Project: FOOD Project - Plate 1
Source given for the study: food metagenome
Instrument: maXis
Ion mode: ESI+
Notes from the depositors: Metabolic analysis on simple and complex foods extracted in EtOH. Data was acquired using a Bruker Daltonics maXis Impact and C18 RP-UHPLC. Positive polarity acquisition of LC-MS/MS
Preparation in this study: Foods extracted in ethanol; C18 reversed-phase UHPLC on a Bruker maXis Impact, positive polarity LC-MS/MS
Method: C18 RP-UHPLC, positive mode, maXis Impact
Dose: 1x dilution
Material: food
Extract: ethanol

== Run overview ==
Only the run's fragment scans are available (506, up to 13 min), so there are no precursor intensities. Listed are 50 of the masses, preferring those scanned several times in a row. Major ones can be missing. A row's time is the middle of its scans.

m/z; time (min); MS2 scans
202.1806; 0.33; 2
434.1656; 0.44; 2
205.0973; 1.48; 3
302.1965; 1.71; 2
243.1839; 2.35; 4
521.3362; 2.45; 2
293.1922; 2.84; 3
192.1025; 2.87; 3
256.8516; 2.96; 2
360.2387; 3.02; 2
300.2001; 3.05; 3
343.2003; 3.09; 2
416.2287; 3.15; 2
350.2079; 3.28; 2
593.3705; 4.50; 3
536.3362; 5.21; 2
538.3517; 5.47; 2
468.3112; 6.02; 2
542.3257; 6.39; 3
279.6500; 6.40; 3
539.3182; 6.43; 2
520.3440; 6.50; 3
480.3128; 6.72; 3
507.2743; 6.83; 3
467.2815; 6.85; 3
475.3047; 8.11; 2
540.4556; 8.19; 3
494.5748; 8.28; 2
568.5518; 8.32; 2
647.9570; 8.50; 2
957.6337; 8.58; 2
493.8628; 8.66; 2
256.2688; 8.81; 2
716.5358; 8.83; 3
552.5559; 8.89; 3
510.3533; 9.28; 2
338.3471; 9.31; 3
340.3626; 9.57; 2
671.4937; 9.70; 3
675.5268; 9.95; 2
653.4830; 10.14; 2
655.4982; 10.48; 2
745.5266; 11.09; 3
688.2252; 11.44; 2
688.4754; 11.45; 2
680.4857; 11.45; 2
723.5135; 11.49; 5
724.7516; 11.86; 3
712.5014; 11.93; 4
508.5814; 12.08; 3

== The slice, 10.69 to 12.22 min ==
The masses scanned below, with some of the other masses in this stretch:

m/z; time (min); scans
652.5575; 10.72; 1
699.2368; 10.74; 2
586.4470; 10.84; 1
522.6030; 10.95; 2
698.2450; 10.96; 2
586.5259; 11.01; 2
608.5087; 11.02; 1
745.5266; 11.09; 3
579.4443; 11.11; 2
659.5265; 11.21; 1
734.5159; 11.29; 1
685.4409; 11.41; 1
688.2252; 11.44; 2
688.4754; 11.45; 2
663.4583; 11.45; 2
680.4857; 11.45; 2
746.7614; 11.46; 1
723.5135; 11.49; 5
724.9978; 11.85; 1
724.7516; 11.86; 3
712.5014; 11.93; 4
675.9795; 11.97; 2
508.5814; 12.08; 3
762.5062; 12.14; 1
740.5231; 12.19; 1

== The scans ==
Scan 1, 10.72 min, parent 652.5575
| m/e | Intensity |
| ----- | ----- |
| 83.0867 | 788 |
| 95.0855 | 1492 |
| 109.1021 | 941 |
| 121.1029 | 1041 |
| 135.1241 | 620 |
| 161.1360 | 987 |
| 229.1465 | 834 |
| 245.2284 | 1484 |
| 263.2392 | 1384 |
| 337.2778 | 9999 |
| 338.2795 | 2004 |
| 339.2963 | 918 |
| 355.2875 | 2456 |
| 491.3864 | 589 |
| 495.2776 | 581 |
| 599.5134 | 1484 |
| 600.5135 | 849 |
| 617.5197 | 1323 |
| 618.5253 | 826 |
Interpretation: Composition C39H74NO6+; not identified further.
Annotated peaks: m/z 617.5197 C39H69O5+ (H2O + NH3 lost); m/z 355.2875 C21H39O4+; m/z 263.2392 C18H31O+; m/z 245.2284 C18H29+; m/z 121.1029 C9H13+; m/z 109.1021 C8H13+; m/z 95.0855 C7H11+; m/z 83.0867 C6H11+

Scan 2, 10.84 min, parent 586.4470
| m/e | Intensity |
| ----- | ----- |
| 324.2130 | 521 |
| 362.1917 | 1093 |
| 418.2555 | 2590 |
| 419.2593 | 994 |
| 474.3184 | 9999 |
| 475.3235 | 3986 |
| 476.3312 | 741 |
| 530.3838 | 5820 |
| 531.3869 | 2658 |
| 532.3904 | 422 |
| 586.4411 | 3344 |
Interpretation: Ion C36H61NO3P+, likely [M+H]+ of C36H60NO3P; structure open.
Annotated peaks: m/z 586.4411 C36H61NO3P+ (precursor); m/z 476.3312 C28H47NO3P+; m/z 474.3184 C28H45NO3P+; m/z 418.2555 C24H37NO3P+; m/z 362.1917 C20H29NO3P+
Structure candidates for C36H60NO3P [M+H]+, most likely first: CCCCN(CCCC)P(=O)(Oc1ccc(C(C)(C)C)cc1C(C)(C)C)Oc1ccc(C(C)(C)C)cc1C(C)(C)C (in silico) (0.11); CC(C)(C)c1cc(C(C)(C)C)c(OP(N)(=O)Oc2c(C(C)(C)C)cc(C(C)(C)C)cc2C(C)(C)C)c(C(C)(C)C)c1 (in silico) (0.03); something else (0.86)

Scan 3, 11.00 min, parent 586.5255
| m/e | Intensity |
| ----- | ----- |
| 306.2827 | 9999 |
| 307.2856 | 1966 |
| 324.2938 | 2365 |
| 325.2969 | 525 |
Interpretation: Ion C38H68NO3+, likely [M+H]+ of C38H67NO3; structure open. Class: Fatty Acyls.
Annotated peaks: m/z 324.2938 C20H38NO2+; m/z 306.2827 C20H36NO+
Structure candidates for C38H67NO3 [M+H]+, most likely first: CCCCCC=CCC=CCCCCCCCC(=O)NCCOC(=O)CCCCCCCC=CCC=CCCCCC (in silico) (0.17); CCCCCC=CCC=CCCCCCCCC(=O)N(CCO)C(=O)CCCCCCCC=CCC=CCCCCC (0.14); something else (0.69)

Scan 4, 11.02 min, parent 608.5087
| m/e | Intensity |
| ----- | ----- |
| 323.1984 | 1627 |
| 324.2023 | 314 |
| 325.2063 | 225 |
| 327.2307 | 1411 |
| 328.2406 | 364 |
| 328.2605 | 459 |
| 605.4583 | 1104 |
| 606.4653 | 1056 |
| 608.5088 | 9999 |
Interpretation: Comes out with scan 3, and the two masses fit one molecule, C38H67NO3, as [M+H]+ there and [M+Na]+ here. That would make the ion C38H67NNaO3+.
Annotated peaks: m/z 608.5088 C38H67NNaO3+ (precursor); m/z 328.2605 C20H35NNaO+

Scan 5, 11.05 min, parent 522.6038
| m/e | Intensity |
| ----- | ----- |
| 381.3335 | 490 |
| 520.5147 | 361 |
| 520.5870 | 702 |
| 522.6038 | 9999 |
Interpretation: Ion formula probably C36H76N+.

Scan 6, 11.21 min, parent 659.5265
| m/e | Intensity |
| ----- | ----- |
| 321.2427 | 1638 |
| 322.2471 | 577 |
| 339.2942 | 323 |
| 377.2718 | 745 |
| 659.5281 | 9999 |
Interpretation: Ion C39H72NaO6+, likely [M+Na]+ of C39H72O6; structure open. Class: Glycerolipids. This scan alone may not settle the call.
Annotated peaks: m/z 659.5281 C39H72NaO6+ (precursor); m/z 339.2942 C21H39O3+
Structure candidates for C39H72O6 [M+Na]+, most likely first: CCCCCCC(O)CC=CCCCCCCCC(=O)OCCCOC(=O)CCCCCCCC=CCC(O)CCCCCC (0.09); CCCCCCC(O)CC=CCCCCCCCC(=O)OCC(C)OC(=O)CCCCCCCC=CCC(O)CCCCCC (0.05); something else (0.86)

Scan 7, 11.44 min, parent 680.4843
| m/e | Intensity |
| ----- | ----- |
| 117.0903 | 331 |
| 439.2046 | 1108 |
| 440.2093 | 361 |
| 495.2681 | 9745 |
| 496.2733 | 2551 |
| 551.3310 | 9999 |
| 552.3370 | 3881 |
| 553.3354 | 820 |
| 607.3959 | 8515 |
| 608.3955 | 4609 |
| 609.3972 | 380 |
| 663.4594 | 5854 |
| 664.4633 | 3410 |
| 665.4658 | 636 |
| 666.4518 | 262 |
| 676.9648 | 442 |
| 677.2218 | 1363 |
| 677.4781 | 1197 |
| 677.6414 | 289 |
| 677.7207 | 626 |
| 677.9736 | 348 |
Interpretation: Likely Tris(2,4-di-tert-butylphenyl)phosphate, CC(C)(C)c1ccc(OP(=O)(Oc2ccc(C(C)(C)C)cc2C(C)(C)C)Oc2ccc(C(C)(C)C)cc2C(C)(C)C)c(C(C)(C)C)c1 (C42H63O4P, [M+NH4]+). Class: Organic phosphoric acids and derivatives.
Annotated peaks: m/z 663.4594 C42H64O4P+ (NH3 lost); m/z 607.3959 C38H56O4P+ (C4H11N lost); m/z 551.3310 C34H48O4P+; m/z 495.2681 C30H40O4P+; m/z 439.2046 C26H32O4P+
Structure candidates for C42H63O4P [M+NH4]+, most likely first: Tris(2,4-di-tert-butylphenyl)phosphate, CC(C)(C)c1ccc(OP(=O)(Oc2ccc(C(C)(C)C)cc2C(C)(C)C)Oc2ccc(C(C)(C)C)cc2C(C)(C)C)c(C(C)(C)C)c1 (0.80); something else (0.20)

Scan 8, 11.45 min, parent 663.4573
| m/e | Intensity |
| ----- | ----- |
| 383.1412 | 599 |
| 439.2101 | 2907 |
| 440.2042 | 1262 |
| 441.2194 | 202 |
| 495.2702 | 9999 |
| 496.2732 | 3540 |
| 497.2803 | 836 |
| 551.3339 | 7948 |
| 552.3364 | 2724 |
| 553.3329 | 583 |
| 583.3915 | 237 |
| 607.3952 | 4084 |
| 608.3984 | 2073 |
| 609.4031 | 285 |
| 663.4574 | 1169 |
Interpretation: Elutes with scan 7, and the two masses fit one molecule, C42H63O4P, as [M+NH4]+ there and [M+H]+ here. Putatively Tris(2,4-di-tert-butylphenyl)phosphate (C42H63O4P, [M+H]+): CC(C)(C)c1ccc(OP(=O)(Oc2ccc(C(C)(C)C)cc2C(C)(C)C)Oc2ccc(C(C)(C)C)cc2C(C)(C)C)c(C(C)(C)C)c1. Class: Organic acids and derivatives > Organic phosphoric acids and derivatives.
Annotated peaks: m/z 663.4574 C42H64O4P+ (precursor); m/z 607.3952 C38H56O4P+ (C4H8 lost); m/z 551.3339 C34H48O4P+; m/z 495.2702 C30H40O4P+; m/z 383.1412 C22H24O4P+

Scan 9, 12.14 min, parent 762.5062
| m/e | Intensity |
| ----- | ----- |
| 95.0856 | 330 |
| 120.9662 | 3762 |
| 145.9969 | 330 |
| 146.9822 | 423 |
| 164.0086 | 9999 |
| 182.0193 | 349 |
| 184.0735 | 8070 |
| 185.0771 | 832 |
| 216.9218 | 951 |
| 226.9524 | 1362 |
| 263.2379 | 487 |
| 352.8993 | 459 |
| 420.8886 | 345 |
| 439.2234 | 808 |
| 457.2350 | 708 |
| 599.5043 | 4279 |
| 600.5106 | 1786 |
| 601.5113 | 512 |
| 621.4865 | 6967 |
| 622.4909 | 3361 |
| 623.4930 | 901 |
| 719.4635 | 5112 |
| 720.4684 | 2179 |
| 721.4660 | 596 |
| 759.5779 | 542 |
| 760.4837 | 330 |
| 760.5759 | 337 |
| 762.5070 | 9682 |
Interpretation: Composition C41H74NNaO8P+; not identified further.
Annotated peaks: m/z 762.5070 C41H74NNaO8P+ (precursor); m/z 719.4635 C39H69NaO8P+ (C2H5N lost); m/z 621.4865 C39H66NaO4+; m/z 164.0086 C2H8NNaO4P+; m/z 146.9822 C2H5NaO4P+

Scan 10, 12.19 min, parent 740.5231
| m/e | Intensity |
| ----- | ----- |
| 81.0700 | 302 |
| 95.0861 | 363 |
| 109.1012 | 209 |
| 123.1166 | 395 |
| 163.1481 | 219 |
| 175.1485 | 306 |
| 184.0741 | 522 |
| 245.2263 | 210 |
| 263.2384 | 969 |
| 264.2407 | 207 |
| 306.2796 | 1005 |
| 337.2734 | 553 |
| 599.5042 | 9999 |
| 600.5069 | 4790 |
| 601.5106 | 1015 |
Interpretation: Composition C41H75NO8P+; not identified further. Class: Glycerophospholipids.
Annotated peaks: m/z 599.5042 C39H67O4+; m/z 337.2734 C21H37O3+; m/z 306.2796 C20H36NO+; m/z 263.2384 C18H31O+; m/z 184.0741 C5H15NO4P+

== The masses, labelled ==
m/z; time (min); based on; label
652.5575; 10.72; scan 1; C39H74NO6+
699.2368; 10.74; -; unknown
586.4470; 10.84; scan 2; probably C36H60NO3P [M+H]+
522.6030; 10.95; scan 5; tentatively C36H76N+
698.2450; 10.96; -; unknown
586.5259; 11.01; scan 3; probably C38H67NO3 [M+H]+
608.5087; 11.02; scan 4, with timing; probably [M+Na]+ of the molecule that gives 586.5259 (C38H67NO3)
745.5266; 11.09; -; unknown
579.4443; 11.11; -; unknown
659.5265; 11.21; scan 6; probably C39H72O6 [M+Na]+
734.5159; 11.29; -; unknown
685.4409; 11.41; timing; probably [M+Na]+ of the molecule that gives 663.4583 (putatively Tris(2,4-di-tert-butylphenyl)phosphate), usually a lab contaminant
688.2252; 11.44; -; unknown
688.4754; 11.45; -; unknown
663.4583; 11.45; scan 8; putatively Tris(2,4-di-tert-butylphenyl)phosphate, C42H63O4P [M+H]+, usually a lab contaminant
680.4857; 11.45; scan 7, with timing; probably [M+NH4]+ of the molecule that gives 663.4583 (putatively Tris(2,4-di-tert-butylphenyl)phosphate), usually a lab contaminant
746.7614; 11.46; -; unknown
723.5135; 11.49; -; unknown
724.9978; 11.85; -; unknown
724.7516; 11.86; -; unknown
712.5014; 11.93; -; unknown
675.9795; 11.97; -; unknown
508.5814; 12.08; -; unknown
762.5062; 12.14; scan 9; C41H74NNaO8P+
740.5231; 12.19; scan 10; C41H75NO8P+

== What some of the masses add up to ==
- At 11.01 min, 2 masses probably come from one molecule, C38H67NO3: 586.5259 [M+H]+ and 608.5087 [M+Na]+.
- At 11.45 min, 3 masses probably come from one molecule, putatively Tris(2,4-di-tert-butylphenyl)phosphate (C42H63O4P), usually a lab contaminant: 663.4583 [M+H]+, 685.4409 [M+Na]+ and 680.4857 [M+NH4]+.